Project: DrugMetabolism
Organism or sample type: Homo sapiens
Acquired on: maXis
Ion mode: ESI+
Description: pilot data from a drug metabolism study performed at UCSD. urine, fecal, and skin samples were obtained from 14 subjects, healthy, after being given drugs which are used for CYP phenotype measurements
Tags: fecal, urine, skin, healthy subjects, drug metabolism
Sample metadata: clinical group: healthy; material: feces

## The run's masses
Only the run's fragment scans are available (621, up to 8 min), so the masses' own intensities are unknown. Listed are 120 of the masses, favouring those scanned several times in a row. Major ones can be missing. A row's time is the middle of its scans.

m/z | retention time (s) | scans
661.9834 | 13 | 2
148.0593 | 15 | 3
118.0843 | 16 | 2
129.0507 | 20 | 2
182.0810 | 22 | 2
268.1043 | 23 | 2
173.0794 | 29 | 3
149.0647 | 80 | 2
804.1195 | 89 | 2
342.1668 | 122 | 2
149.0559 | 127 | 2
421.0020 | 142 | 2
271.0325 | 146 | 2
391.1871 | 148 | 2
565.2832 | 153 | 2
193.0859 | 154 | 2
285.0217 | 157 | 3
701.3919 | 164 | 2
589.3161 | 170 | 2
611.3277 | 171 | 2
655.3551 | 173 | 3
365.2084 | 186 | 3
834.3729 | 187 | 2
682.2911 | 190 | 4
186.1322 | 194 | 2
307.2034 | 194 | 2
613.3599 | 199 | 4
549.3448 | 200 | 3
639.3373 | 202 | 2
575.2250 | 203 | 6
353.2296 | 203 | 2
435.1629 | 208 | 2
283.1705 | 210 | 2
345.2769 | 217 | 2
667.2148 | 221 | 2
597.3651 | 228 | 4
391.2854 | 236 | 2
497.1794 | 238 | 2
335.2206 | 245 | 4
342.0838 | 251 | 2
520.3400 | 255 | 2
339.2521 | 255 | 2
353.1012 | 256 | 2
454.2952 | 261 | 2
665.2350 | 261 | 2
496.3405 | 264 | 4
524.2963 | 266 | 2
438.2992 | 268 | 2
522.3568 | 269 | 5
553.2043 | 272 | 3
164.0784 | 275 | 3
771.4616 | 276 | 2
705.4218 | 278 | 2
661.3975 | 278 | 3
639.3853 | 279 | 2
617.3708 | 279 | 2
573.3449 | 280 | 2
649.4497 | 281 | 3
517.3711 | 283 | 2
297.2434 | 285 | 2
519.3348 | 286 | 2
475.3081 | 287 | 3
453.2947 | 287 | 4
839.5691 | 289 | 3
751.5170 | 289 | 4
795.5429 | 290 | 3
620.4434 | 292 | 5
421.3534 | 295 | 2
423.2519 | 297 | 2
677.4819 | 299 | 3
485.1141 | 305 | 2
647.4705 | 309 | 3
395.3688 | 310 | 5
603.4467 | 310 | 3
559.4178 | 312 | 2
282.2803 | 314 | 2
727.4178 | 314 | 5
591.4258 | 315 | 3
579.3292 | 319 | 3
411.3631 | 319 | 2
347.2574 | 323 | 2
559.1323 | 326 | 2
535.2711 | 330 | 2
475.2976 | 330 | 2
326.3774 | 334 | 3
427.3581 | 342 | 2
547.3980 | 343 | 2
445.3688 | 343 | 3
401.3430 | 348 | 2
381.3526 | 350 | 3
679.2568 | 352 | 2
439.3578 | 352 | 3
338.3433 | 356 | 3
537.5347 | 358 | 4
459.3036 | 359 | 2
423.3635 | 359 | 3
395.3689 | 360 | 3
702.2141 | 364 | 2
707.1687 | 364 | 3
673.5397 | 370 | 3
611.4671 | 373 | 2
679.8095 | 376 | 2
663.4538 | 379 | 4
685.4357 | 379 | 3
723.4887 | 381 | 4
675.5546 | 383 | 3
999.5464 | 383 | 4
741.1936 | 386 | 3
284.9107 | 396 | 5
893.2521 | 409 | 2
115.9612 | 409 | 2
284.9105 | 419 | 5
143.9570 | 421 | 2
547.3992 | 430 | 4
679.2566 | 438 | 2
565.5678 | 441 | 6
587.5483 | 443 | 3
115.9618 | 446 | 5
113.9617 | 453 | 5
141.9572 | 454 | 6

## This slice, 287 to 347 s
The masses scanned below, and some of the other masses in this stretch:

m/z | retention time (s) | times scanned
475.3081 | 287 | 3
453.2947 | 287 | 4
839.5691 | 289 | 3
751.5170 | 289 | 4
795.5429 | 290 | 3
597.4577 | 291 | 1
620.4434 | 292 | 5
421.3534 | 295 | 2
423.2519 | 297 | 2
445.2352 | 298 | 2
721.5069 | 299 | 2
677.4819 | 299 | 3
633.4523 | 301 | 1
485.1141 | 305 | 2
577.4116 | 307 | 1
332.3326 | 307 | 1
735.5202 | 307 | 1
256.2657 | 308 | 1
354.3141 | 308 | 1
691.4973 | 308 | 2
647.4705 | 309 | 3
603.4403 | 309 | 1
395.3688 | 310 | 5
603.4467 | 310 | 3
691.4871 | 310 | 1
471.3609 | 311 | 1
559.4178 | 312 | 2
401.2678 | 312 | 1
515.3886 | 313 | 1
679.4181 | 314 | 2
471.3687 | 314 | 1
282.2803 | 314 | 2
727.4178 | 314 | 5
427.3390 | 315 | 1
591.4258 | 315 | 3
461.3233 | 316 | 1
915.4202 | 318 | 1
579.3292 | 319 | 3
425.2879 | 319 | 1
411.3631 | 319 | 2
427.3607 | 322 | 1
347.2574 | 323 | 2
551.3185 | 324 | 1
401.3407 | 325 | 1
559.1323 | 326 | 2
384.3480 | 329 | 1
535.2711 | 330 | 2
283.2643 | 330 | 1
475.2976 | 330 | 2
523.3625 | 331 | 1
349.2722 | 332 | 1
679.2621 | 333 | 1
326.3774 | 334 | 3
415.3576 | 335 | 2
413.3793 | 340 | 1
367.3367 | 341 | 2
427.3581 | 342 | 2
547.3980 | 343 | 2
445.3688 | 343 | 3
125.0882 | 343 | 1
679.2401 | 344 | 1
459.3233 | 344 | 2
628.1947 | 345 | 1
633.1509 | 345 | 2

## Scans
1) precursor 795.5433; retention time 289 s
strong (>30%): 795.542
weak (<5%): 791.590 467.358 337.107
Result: Best ion formula, uncertain: C39H80NaO14+. Another ion of the same compound would help confirm this.

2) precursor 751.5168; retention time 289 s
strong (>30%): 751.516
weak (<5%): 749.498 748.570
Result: Composition C37H76NaO13+; not identified further. Another ion of the same compound would help confirm this.

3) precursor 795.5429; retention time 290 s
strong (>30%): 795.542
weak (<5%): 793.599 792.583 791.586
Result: Best ion formula, uncertain: C39H80NaO14+. Another ion of the same compound would help confirm this.

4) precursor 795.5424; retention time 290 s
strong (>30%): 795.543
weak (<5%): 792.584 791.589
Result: Best ion formula, uncertain: C39H80NaO14+. Another ion of the same compound would help confirm this.

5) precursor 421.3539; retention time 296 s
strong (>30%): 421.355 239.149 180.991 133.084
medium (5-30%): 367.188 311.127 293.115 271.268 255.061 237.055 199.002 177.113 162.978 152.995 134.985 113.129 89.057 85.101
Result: Likely formula C23H48O6 ([M+H]+, ion C23H49O6+). Much of the strong signal is not assigned to this ion.

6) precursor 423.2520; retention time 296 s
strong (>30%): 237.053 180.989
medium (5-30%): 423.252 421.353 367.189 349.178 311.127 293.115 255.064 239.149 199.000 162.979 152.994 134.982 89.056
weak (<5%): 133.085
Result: [M+H]+ of C20H39O7P, probably dibutyl 2-dibutoxyphosphorylbutanedioate, CCCCOC(=O)CC(C(=O)OCCCC)P(=O)(OCCCC)OCCCC.
Peaks: 423.252: C20H40O7P+ precursor; 367.189: C16H32O7P+; 349.178: C16H30O6P+; 311.127: C12H24O7P+; 293.115: C12H22O6P+; 255.064: C8H16O7P+; 237.053: C8H14O6P+; 180.989: C4H6O6P+; 162.979: C4H4O5P+; 152.994: C3H6O5P+; 134.982: C3H4O4P+; 133.085: C6H13O3+
Candidates for C20H39O7P [M+H]+, with the chance of each: dibutyl 2-dibutoxyphosphorylbutanedioate, CCCCOC(=O)CC(C(=O)OCCCC)P(=O)(OCCCC)OCCCC: 76%; other: 24%

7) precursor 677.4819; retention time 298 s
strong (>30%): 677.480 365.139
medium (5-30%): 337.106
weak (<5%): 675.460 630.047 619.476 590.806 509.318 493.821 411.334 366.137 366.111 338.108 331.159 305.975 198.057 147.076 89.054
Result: Likely formula C34H70O11 ([M+Na]+, ion C34H70NaO11+). Another ion of the same compound would help confirm this.
Peaks: 677.480: C34H70NaO11+ precursor; 619.476: C34H67O9+; 331.159: C12H27O10+

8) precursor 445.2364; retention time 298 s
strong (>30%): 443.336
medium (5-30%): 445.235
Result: Comes out with scan 6, and together they fit one molecule, C20H39O7P, as [M+H]+ there and [M+Na]+ here. The ion is then C20H39NaO7P+.

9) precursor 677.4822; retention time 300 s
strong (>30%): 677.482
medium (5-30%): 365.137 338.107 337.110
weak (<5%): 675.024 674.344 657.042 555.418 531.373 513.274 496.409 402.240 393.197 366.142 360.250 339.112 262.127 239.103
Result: Best ion formula, uncertain: C34H70NaO11+. Another ion of the same compound would help confirm this.

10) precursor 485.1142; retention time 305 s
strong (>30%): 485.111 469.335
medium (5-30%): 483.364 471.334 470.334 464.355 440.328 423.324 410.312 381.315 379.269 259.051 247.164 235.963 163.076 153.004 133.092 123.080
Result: Best ion formula, uncertain: C23H21F3N2NaO3S+. Another ion of the same compound would help confirm this.

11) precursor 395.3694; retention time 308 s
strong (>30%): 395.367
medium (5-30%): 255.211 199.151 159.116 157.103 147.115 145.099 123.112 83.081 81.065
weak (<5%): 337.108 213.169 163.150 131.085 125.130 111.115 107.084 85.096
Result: Best ion formula, uncertain: C29H47+. A better scan would help confirm this.

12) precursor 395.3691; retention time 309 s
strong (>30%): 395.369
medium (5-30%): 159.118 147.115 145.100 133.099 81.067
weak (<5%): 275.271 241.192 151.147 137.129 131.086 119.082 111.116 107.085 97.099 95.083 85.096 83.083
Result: Best ion formula, uncertain: C29H47+.

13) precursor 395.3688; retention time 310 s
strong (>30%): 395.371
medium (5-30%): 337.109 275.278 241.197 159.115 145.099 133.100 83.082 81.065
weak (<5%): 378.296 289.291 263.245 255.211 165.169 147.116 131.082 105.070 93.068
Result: Fragments with one fitting formula: 105.070 C8H9+.

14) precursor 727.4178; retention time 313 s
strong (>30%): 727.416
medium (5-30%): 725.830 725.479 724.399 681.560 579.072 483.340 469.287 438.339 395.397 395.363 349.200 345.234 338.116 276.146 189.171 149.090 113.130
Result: Fragments with one fitting formula: 149.090 C5H13N2O3+, 113.130 C8H17+.

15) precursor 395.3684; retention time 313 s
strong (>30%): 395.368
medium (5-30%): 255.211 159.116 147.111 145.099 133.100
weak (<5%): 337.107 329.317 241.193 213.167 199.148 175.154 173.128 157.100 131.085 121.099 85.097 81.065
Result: Best ion formula, uncertain: C29H47+.
Peaks: 395.368: C29H47+ precursor; 329.317: C24H41+; 255.211: C19H27+; 241.193: C18H25+; 199.148: C15H19+; 159.116: C12H15+; 157.100: C12H13+; 145.099: C11H13+; 133.100: C10H13+; 131.085: C10H11+

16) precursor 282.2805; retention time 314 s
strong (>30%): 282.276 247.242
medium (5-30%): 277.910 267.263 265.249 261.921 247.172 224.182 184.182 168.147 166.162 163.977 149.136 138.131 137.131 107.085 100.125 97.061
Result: Best ion formula, uncertain: C18H36NO+.

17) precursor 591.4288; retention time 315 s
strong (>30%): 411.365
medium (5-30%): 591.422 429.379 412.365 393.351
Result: Likely formula C35H58O7 ([M+H]+, ion C35H59O7+).

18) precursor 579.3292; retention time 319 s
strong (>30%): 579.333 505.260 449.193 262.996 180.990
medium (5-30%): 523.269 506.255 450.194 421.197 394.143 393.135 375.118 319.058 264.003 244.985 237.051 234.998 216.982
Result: Best ion formula, uncertain: C28H52O10P+.

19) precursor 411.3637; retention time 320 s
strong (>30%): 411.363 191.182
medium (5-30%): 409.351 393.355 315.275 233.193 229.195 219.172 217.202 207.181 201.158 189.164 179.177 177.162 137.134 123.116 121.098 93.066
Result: Best ion formula, uncertain: C29H47O+.

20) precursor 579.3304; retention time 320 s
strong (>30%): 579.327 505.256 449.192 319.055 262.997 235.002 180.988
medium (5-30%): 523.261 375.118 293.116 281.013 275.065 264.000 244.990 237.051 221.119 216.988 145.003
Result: Best ion formula, uncertain: C28H52O10P+. Another ion of the same compound would help confirm this.
Peaks: 579.327: C28H52O10P+ precursor; 523.261: C24H44O10P+; 505.256: C24H42O9P+; 449.192: C20H34O9P+; 275.065: C11H16O6P+; 216.988: C7H6O6P+; 180.988: C4H6O6P+; 145.003: C5H6O3P+

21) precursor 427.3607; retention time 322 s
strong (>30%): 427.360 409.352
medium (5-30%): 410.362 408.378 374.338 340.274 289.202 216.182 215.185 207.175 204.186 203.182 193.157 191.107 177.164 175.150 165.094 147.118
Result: Best ion formula, uncertain: C29H47O2+. A better scan would help confirm this.

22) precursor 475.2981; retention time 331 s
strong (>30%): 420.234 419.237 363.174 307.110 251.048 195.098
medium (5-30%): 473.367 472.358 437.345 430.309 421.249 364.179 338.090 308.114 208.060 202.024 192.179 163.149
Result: Composition C28H44O4P+; not identified further. A better scan would help confirm this.

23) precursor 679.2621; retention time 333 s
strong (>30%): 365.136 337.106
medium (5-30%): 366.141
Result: Candidate ion formulas, none certain: C33H43O15+ 0.34.

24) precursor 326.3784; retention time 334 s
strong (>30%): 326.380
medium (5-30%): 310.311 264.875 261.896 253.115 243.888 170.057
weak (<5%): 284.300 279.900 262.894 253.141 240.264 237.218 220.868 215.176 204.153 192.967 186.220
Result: Composition C22H48N+; not identified further. A better scan would help confirm this.

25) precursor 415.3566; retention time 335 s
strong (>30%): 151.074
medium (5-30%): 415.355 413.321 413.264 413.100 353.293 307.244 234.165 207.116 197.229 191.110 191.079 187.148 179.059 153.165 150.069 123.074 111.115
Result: Best ion formula, uncertain: C28H47O2+.
Peaks: 415.355: C28H47O2+ precursor; 187.148: C14H19+; 153.165: C11H21+; 151.074: C9H11O2+; 111.115: C8H15+
Candidates for C28H46O2 [M+H]+, with the chance of each: CC(C)=CCCC(C)CCCC(C)CCCC1(C)CCc2cc(O)c(C)c(C)c2O1: 13%; CC(=CCCC1(C)CCc2cc(O)c(C)c(C)c2O1)CCCC(C)CCCC(C)C: 8%; CC(=CCCC(C)CCCC1(C)CCc2cc(O)c(C)c(C)c2O1)CCCC(C)C: 8%; CC(=CCCC(C)CCCC1(C)CCc2c(C)c(O)cc(C)c2O1)CCCC(C)C: 7%; CC(C)=CCCC(C)CCCC(C)CCCC1(C)CCc2c(C)c(O)cc(C)c2O1: 7%; other: 57%

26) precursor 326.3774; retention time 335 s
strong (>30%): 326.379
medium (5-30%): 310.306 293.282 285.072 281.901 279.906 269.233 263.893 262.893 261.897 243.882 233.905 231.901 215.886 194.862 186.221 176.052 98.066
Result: Composition C22H48N+; not identified further. A better scan would help confirm this.

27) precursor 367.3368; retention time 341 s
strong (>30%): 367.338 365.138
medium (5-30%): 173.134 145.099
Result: Best ion formula, uncertain: C27H43+. A better scan would help confirm this. Much of the strong signal is not assigned to this ion.

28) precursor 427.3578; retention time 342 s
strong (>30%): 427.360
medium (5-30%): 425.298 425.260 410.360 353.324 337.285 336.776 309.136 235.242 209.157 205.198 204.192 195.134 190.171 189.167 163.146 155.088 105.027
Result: Composition C29H47O2+; not identified further. A better scan would help confirm this.

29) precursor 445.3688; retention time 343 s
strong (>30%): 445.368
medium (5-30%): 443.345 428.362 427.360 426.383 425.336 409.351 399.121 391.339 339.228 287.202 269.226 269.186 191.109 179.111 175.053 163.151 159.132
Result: Composition C29H49O3+; not identified further. A better scan would help confirm this.

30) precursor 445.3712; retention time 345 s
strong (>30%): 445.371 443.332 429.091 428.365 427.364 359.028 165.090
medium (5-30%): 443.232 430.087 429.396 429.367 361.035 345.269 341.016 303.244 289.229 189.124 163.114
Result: Composition C29H49O3+; not identified further. A better scan would help confirm this.

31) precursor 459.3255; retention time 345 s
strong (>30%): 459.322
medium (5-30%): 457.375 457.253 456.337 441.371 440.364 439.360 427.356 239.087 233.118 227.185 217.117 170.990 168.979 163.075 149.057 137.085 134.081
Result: Best ion formula, uncertain: C30H44NaO2+. Another ion of the same compound would help confirm this.

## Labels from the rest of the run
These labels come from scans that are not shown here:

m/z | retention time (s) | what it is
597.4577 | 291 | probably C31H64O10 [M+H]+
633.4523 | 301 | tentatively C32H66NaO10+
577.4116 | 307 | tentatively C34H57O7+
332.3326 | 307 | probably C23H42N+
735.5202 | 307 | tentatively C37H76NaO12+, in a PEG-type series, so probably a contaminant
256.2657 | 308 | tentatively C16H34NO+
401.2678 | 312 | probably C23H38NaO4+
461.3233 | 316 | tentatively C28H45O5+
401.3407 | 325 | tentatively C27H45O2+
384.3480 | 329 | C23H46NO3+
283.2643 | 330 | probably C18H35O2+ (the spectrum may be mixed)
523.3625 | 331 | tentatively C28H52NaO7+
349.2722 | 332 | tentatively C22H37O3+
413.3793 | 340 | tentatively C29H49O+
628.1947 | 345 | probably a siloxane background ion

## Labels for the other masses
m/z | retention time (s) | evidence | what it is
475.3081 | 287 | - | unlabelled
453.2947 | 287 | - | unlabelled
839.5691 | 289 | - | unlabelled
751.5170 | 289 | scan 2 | probably C37H76NaO13+
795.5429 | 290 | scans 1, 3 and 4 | tentatively C39H80NaO14+
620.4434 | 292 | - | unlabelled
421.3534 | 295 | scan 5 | probably C23H48O6 [M+H]+ (the spectrum may be mixed)
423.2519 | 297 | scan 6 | likely dibutyl 2-dibutoxyphosphorylbutanedioate, C20H39O7P [M+H]+, usually a lab contaminant
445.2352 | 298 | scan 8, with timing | probably [M+Na]+ of the molecule that gives 423.2519 (likely dibutyl 2-dibutoxyphosphorylbutanedioate), usually a lab contaminant
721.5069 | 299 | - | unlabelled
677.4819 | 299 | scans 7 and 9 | probably C34H70O11 [M+Na]+
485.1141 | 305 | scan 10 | tentatively C23H21F3N2NaO3S+
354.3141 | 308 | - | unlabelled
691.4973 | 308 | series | probably a PEG-type polymer or detergent, in a series with steps of C2H4O
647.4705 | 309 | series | probably a PEG-type polymer or detergent, in a series with steps of C2H4O
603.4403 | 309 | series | probably a PEG-type polymer or detergent, in a series with steps of C2H4O
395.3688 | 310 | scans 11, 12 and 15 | tentatively C29H47+
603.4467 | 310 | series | probably a PEG-type polymer or detergent, in a series with steps of C2H4O
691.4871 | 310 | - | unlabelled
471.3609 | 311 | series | probably a PEG-type polymer or detergent, in a series with steps of C2H4O
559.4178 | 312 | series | probably a PEG-type polymer or detergent, in a series with steps of C2H4O
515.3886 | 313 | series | probably a PEG-type polymer or detergent, in a series with steps of C2H4O
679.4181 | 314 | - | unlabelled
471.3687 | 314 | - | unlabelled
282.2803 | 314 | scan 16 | tentatively C18H36NO+
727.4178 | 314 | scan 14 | unlabelled
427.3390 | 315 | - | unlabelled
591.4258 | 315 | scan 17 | probably C35H58O7 [M+H]+
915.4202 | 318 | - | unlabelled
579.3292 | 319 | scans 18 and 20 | tentatively C28H52O10P+
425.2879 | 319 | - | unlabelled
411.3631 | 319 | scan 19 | tentatively C29H47O+
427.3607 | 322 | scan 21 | tentatively C29H47O2+
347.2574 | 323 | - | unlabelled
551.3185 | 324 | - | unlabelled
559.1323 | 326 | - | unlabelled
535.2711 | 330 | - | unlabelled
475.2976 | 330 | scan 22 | probably C28H44O4P+
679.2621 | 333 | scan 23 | unlabelled
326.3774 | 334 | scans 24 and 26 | probably C22H48N+
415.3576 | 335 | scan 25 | tentatively C28H47O2+
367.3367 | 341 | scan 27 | tentatively C27H43+ (the spectrum may be mixed)
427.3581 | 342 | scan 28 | probably C29H47O2+
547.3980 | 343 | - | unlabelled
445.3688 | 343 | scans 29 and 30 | probably C29H49O3+
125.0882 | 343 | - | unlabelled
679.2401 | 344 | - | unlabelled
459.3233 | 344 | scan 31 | tentatively C30H44NaO2+
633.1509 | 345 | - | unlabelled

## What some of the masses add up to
- At 297 s, 2 masses probably come from one molecule, likely dibutyl 2-dibutoxyphosphorylbutanedioate (C20H39O7P), usually a lab contaminant: 423.2519 [M+H]+ and 445.2352 [M+Na]+.